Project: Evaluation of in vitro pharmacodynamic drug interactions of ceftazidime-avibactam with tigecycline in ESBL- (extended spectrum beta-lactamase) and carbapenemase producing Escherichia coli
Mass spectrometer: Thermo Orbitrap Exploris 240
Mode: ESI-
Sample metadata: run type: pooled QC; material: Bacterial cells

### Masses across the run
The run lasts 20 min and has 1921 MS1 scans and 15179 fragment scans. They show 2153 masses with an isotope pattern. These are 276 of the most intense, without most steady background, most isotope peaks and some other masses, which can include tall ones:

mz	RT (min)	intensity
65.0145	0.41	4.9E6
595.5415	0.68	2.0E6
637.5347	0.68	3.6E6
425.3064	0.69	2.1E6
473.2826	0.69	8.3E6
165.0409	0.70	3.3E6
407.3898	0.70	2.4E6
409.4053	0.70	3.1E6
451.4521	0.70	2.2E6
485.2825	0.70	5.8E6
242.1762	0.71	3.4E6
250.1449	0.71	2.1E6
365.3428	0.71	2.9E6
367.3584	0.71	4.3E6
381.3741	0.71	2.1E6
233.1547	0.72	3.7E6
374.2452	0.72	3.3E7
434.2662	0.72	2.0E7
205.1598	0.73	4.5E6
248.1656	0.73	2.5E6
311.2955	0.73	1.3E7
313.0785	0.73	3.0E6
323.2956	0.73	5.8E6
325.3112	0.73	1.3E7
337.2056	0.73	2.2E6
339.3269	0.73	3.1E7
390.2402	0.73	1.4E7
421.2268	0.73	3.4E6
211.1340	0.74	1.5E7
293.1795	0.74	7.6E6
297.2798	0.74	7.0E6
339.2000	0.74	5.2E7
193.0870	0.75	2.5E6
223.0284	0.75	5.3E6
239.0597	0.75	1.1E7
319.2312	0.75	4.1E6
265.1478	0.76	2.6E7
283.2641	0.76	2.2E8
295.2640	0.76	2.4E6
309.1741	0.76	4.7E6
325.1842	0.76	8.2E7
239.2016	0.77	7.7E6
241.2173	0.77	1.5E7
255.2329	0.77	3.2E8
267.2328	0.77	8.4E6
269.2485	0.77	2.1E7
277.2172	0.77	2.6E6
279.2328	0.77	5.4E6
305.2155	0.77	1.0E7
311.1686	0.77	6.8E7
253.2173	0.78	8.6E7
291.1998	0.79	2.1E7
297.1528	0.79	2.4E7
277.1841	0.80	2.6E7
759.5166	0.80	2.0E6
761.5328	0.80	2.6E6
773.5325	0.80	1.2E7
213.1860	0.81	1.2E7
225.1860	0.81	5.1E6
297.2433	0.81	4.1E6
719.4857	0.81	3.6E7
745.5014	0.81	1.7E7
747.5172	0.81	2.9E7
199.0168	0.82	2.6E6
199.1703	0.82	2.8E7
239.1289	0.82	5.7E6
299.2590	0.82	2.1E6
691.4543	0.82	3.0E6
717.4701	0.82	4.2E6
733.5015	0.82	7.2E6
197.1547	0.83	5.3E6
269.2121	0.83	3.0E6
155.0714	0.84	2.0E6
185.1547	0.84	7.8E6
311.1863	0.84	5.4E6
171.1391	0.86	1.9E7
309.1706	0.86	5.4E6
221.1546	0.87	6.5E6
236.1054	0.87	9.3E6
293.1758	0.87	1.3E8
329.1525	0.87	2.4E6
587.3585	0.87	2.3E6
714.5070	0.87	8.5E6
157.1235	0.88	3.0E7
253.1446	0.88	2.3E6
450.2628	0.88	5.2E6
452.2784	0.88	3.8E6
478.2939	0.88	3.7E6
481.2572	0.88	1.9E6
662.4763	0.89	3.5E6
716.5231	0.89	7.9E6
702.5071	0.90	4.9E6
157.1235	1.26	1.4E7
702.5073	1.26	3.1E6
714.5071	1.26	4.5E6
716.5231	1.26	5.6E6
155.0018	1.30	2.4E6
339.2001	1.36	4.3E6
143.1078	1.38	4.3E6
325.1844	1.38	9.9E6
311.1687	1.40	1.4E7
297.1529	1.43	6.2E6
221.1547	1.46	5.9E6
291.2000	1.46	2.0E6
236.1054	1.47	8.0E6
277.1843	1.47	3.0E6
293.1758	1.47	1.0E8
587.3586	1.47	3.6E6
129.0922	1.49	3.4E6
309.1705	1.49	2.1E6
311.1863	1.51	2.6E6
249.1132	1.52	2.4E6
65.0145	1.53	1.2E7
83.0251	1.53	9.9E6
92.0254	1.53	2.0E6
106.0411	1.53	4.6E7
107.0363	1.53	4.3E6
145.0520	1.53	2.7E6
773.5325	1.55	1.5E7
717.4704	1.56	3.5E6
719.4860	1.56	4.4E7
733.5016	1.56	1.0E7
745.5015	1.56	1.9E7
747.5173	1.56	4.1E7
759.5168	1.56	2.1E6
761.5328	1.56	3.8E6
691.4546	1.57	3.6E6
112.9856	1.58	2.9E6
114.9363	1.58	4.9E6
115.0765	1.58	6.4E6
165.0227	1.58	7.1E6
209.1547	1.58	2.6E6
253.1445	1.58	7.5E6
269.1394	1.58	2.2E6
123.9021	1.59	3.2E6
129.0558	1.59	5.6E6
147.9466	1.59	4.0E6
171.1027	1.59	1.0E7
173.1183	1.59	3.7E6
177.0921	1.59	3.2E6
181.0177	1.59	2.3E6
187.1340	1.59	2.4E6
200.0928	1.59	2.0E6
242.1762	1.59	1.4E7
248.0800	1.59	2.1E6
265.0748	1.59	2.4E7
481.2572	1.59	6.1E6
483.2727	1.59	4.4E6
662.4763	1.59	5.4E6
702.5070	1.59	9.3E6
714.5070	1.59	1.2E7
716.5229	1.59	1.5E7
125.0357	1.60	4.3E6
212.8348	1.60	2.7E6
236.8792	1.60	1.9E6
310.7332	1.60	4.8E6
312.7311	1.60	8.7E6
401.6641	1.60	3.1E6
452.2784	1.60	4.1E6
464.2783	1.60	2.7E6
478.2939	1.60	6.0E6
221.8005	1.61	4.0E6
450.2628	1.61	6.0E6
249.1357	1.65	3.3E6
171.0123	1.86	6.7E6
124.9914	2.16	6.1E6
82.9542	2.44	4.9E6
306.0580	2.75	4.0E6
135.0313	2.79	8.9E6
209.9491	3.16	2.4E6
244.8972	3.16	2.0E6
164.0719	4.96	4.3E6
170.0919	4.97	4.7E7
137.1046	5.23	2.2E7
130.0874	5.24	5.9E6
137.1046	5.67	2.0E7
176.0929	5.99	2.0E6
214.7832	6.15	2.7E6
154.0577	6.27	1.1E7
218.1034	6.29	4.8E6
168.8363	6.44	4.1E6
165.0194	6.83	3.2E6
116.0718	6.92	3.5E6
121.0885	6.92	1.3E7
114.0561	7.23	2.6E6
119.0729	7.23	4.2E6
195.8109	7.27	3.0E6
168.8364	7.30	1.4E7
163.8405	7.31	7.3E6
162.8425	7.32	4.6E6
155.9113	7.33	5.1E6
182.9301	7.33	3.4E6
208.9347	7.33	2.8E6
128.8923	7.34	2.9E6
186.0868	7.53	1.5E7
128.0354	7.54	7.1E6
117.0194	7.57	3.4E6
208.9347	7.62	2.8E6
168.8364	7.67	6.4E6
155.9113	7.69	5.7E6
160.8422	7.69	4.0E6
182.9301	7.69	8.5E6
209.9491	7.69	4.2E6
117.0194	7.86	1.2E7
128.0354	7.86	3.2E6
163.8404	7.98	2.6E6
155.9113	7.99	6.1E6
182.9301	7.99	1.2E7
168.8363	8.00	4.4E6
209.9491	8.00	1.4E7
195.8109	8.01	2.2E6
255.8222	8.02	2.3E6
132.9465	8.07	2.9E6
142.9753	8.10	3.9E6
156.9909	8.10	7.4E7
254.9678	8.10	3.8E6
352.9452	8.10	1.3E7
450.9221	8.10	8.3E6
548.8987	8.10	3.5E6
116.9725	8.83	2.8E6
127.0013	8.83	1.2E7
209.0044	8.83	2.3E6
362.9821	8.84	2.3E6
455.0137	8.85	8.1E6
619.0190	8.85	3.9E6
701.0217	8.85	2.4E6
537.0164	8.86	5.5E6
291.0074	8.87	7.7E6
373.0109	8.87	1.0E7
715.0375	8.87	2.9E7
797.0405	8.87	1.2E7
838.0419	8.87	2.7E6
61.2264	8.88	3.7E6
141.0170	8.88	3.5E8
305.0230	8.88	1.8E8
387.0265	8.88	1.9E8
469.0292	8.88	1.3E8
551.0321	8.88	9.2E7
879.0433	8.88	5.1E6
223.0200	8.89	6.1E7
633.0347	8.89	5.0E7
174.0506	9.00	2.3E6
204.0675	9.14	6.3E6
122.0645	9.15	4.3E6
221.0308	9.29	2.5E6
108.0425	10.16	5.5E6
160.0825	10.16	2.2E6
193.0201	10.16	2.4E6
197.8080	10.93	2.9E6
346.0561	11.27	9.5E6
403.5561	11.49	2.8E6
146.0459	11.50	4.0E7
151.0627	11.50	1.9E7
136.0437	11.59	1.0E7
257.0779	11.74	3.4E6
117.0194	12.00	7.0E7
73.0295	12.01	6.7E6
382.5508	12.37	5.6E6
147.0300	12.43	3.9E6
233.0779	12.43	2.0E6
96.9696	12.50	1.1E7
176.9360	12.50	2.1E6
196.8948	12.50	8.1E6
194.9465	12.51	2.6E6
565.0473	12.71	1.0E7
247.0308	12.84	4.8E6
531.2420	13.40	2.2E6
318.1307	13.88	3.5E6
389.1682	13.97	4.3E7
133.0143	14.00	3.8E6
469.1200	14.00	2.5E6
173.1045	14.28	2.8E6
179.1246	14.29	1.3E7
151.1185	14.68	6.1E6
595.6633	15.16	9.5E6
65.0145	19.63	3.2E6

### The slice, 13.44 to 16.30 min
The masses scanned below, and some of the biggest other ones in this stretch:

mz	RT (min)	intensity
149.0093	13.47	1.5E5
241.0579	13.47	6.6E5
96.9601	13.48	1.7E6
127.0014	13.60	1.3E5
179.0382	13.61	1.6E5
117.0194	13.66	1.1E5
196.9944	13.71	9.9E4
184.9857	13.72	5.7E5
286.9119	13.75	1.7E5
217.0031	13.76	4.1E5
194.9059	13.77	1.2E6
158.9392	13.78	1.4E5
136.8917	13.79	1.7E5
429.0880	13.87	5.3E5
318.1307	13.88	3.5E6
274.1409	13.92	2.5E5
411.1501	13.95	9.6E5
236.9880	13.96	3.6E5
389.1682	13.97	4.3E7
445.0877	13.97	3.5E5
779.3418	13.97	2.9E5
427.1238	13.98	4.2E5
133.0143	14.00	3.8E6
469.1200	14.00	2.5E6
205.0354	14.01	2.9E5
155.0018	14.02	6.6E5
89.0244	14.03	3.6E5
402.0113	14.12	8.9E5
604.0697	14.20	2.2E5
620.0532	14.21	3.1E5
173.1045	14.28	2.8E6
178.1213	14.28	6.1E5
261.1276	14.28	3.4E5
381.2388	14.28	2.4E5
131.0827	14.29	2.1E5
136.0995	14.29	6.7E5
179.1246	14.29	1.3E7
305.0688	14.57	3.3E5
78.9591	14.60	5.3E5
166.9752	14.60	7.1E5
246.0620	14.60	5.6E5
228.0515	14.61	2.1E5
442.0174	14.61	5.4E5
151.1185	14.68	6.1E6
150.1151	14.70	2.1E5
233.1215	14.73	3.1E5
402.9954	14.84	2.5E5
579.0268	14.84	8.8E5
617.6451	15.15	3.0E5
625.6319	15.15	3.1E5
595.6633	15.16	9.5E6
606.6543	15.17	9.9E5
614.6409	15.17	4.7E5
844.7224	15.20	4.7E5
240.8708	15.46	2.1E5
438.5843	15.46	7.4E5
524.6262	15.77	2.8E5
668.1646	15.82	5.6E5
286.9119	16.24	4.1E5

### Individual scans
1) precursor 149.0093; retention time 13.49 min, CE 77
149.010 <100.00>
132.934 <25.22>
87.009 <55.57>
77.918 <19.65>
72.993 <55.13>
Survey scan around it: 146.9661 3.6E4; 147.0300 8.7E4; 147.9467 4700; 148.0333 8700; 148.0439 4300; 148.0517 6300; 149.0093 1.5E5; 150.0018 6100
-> Ion formula C4H5O6-; adduct and structure open.
Annotated peaks: 72.993 C2HO3-; 87.009 C3H3O3-; 149.010 C4H5O6- precursor

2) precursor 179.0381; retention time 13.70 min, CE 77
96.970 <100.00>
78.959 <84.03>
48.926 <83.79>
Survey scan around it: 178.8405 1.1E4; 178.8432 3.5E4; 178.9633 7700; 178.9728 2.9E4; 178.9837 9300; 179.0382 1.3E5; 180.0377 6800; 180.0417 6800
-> Best ion formula, uncertain: C6H11O4S-. A better scan would help confirm this. Some main peaks are unassigned, so the spectrum may be mixed.

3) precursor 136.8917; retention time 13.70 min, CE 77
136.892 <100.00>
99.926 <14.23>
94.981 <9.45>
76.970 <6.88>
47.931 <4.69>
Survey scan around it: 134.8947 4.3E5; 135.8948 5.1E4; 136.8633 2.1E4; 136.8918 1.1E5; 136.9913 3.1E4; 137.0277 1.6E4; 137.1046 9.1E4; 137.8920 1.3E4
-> Reads as inorganic or metal-containing ion. A better scan would help confirm this. The spectrum may be mixed.

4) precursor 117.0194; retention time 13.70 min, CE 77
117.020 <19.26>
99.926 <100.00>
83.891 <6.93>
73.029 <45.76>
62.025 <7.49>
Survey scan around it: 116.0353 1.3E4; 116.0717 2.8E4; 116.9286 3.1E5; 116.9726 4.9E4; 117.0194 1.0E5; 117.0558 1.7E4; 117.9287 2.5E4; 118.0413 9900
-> Ion formula C4H5O4-; adduct and structure open. The spectrum may be mixed.

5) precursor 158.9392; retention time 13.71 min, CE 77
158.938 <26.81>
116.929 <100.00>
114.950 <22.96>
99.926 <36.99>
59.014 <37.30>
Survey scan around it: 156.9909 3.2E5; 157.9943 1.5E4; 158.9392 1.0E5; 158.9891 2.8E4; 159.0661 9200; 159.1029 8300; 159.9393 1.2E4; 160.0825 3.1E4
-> Reads as inorganic or metal-containing ion.

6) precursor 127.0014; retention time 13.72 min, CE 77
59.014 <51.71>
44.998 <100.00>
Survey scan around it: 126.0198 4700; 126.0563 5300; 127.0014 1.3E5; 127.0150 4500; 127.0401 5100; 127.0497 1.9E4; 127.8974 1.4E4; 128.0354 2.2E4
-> Probably not a sample metabolite as such: salt cluster ion, C3H4O4Na-.

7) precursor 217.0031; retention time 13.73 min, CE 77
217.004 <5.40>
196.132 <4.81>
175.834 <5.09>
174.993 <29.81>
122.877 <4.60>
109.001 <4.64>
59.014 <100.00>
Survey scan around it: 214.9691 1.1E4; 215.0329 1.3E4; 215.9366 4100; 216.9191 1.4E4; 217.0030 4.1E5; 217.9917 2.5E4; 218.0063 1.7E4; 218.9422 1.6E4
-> Mass differences fit C2H2O to 174.993. Ranked ion formulas (unconfirmed): C4H11O6P2-, score 0.27.

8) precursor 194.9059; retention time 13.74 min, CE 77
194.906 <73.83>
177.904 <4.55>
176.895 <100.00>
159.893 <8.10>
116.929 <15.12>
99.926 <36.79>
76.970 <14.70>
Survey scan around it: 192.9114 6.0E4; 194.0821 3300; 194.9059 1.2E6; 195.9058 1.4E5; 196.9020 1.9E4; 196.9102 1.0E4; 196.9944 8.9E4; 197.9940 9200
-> Reads as inorganic or metal-containing ion.

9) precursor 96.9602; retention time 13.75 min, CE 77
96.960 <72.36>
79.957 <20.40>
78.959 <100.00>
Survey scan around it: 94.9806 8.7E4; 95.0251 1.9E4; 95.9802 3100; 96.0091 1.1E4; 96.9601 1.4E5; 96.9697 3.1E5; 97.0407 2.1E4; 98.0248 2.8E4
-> Reads as inorganic or metal-containing ion. The spectrum may be mixed.

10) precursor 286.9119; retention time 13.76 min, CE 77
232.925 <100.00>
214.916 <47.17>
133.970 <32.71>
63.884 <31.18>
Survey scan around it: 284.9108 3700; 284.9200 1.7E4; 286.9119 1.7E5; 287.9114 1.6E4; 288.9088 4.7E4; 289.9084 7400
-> Reads as inorganic or metal-containing ion.

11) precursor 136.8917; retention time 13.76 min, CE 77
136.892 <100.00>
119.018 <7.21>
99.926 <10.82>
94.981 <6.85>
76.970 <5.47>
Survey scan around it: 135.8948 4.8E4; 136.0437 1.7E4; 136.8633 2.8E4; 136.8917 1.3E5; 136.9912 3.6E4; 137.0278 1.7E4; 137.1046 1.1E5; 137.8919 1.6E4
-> Reads as inorganic or metal-containing ion. The spectrum may be mixed.

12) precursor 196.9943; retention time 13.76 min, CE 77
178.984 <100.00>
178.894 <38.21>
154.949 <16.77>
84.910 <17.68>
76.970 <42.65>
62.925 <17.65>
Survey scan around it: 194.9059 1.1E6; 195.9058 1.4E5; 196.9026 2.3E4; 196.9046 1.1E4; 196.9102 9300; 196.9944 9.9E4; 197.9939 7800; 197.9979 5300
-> Reads as inorganic or metal-containing ion.

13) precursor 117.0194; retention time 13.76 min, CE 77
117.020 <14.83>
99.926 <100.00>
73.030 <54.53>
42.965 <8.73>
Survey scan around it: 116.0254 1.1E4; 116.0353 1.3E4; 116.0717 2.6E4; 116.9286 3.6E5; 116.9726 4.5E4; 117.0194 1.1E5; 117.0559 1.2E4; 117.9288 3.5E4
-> Ion formula C4H5O4-; adduct and structure open. The spectrum may be mixed.

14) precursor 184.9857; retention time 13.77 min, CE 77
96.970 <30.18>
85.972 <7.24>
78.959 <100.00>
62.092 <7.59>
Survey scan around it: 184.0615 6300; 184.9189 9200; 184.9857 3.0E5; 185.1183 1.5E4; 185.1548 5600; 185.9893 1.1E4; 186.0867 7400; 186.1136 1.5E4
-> [M-H]- of C3H7O7P; probably 3-phosphoglyceric acid, O=C(O)C(O)COP(=O)(O)O or a near isomer.
Ranked candidates for C3H7O7P [M-H]-: 3-phosphoglyceric acid, O=C(O)C(O)COP(=O)(O)O (0.48); 2-phosphoglyceric acid, O=C(O)C(CO)OP(=O)(O)O (0.12); other (0.40)
Annotated peaks: 78.959 O3P-; 96.970 H2O4P-

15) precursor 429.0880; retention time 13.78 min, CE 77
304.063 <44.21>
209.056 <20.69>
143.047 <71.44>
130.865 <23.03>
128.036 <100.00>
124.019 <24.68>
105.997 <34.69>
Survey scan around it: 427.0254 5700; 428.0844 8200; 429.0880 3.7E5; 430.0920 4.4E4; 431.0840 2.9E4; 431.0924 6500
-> No confident match or formula.

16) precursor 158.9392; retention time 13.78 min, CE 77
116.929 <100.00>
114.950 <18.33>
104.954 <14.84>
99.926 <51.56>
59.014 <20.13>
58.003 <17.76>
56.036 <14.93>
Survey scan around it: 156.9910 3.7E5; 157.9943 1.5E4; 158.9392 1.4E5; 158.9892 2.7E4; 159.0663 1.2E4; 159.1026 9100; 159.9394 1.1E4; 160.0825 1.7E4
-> Reads as inorganic or metal-containing ion.

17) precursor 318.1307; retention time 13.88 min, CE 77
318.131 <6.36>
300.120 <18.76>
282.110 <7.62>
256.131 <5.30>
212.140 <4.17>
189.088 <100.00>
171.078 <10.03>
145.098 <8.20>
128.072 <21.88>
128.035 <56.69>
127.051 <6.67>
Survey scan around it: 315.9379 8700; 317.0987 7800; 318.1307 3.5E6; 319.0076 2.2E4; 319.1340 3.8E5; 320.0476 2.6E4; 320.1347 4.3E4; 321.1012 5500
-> Ion formula C12H20N3O7-; adduct and structure open.
Annotated peaks: 127.051 C5H7N2O2-; 128.035 C5H6NO3-; 128.072 C6H10NO2-; 145.098 C6H13N2O2-; 171.078 C7H11N2O3-; 189.088 C7H13N2O4-; 212.140 C10H18N3O2-; 282.110 C12H16N3O5-; 300.120 C12H18N3O6-; 318.131 C12H20N3O7- precursor

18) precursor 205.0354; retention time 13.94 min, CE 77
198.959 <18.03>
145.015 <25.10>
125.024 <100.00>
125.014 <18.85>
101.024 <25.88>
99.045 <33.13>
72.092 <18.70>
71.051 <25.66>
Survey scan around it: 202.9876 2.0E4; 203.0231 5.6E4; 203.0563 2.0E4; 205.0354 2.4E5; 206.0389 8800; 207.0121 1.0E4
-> Ion formula C7H9O7-; adduct and structure open. Likely class: Carboxylic acids and derivatives.
Annotated peaks: 71.051 C4H7O-; 99.045 C5H7O2-; 101.024 C4H5O3-; 125.024 C6H5O3-; 145.015 C5H5O5-

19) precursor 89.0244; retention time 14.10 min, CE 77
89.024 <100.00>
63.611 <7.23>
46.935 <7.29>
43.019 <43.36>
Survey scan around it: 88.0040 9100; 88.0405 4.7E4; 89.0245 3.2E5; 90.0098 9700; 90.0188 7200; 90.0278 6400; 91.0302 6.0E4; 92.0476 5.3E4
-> Ion formula C3H5O3-; adduct and structure open. A better scan would help confirm this.
Annotated peaks: 43.019 C2H3O-; 89.024 C3H5O3- precursor

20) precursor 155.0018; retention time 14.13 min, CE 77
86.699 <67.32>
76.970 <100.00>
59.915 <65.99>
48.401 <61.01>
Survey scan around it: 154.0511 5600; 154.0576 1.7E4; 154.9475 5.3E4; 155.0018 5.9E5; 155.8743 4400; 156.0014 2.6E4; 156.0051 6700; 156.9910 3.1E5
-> Ion formula C3H7O5S-; adduct and structure open. A better scan would help confirm this.

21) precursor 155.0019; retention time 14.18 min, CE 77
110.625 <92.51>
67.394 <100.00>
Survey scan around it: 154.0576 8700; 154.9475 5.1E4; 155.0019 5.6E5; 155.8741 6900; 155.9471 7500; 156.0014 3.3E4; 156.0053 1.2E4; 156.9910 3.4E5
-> Best ion formula, uncertain: C3H7O5S-. A better scan would help confirm this.

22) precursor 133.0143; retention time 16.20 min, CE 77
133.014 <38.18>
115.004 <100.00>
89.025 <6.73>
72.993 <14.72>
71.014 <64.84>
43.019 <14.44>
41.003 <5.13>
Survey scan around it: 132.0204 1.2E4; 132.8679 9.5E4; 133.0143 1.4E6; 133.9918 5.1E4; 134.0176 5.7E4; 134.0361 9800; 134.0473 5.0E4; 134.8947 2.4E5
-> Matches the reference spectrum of Malic acid. Formula C4H6O5, ion [M-H]-, structure O=C(O)CC(O)C(=O)O. A positional isomer or stereoisomer could give the same spectrum.
Annotated peaks: 41.003 C2HO-; 43.019 C2H3O-; 71.014 C3H3O2-; 72.993 C2HO3-; 89.025 C3H5O3-; 115.004 C4H3O4-; 133.014 C4H5O5- precursor

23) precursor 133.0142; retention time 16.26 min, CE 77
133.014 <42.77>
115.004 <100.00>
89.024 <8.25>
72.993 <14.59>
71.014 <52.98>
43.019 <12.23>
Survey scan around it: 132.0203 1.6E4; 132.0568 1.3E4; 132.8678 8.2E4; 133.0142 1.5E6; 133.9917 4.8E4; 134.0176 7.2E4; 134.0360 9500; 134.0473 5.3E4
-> Neutral formula C4H6O5 ([M-H]-); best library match Malic acid, SMILES O=C(O)CC(O)C(=O)O.
Annotated peaks: 43.019 C2H3O-; 71.014 C3H3O2-; 72.993 C2HO3-; 89.024 C3H5O3-; 115.004 C4H3O4-; 133.014 C4H5O5- precursor

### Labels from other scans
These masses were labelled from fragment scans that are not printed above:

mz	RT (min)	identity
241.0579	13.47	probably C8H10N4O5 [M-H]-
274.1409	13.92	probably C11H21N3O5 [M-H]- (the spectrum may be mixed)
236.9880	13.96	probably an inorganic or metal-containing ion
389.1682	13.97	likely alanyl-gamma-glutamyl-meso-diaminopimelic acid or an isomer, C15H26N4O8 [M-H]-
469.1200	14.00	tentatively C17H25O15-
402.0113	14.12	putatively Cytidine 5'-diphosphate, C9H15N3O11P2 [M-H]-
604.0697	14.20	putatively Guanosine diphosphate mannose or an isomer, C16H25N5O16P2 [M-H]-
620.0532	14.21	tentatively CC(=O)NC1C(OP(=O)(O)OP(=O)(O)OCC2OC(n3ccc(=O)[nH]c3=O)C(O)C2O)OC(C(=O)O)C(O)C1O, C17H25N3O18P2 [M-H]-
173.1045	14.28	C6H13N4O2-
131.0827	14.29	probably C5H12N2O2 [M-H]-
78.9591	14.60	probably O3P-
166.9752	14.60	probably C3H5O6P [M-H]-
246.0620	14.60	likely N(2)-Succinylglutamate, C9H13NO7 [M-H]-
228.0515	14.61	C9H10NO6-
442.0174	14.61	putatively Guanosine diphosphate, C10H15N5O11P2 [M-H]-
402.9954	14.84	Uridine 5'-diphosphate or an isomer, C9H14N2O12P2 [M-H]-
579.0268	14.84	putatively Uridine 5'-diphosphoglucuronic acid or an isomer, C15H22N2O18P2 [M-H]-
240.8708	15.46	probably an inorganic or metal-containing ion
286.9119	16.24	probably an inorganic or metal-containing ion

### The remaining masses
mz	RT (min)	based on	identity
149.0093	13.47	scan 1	C4H5O6-
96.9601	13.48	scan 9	probably an inorganic or metal-containing ion
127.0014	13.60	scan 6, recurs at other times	probably a salt cluster ion (perhaps background, or a peak's tail)
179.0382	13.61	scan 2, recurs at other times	tentatively C6H11O4S- (the spectrum may be mixed) (perhaps background, or a peak's tail)
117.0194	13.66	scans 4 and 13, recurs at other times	probably C4H5O4- (the spectrum may be mixed) (perhaps background, or a peak's tail)
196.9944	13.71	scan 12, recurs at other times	probably an inorganic or metal-containing ion (perhaps background, or a peak's tail)
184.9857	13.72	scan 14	likely 3-phosphoglyceric acid or an isomer, C3H7O7P [M-H]-
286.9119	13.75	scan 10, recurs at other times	probably an inorganic or metal-containing ion (perhaps background, or a peak's tail)
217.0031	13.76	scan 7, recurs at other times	unassigned (perhaps background, or a peak's tail)
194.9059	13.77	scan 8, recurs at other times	probably an inorganic or metal-containing ion (perhaps background, or a peak's tail)
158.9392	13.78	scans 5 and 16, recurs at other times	probably an inorganic or metal-containing ion (perhaps background, or a peak's tail)
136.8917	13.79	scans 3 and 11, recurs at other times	probably an inorganic or metal-containing ion (perhaps background, or a peak's tail)
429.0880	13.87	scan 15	unassigned
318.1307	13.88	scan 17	C12H20N3O7-
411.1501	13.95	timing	probably [M+Na-2H]- of the molecule that gives 389.1682 (C15H26N4O8)
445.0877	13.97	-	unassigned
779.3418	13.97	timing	probably [2M-H]- of the molecule that gives 389.1682 (C15H26N4O8)
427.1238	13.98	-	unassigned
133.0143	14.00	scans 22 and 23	putatively Malic acid, C4H6O5 [M-H]-
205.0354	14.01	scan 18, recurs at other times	C7H9O7- (perhaps background, or a peak's tail)
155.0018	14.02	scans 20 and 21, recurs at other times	probably C3H7O5S- (perhaps background, or a peak's tail)
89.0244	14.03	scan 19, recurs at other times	probably C3H5O3- (perhaps background, or a peak's tail)
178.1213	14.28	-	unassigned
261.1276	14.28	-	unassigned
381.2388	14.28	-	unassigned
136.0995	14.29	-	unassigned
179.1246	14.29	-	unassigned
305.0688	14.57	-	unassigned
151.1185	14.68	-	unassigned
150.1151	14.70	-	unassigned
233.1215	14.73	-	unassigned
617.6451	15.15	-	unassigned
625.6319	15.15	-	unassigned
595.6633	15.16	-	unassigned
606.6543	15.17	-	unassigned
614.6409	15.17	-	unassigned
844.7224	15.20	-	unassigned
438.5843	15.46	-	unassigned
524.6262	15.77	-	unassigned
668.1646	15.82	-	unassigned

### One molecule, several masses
- At 13.97 min, 3 masses probably come from one molecule, likely alanyl-gamma-glutamyl-meso-diaminopimelic acid or an isomer (C15H26N4O8): 389.1682 [M-H]-, 411.1501 [M+Na-2H]- and 779.3418 [2M-H]-.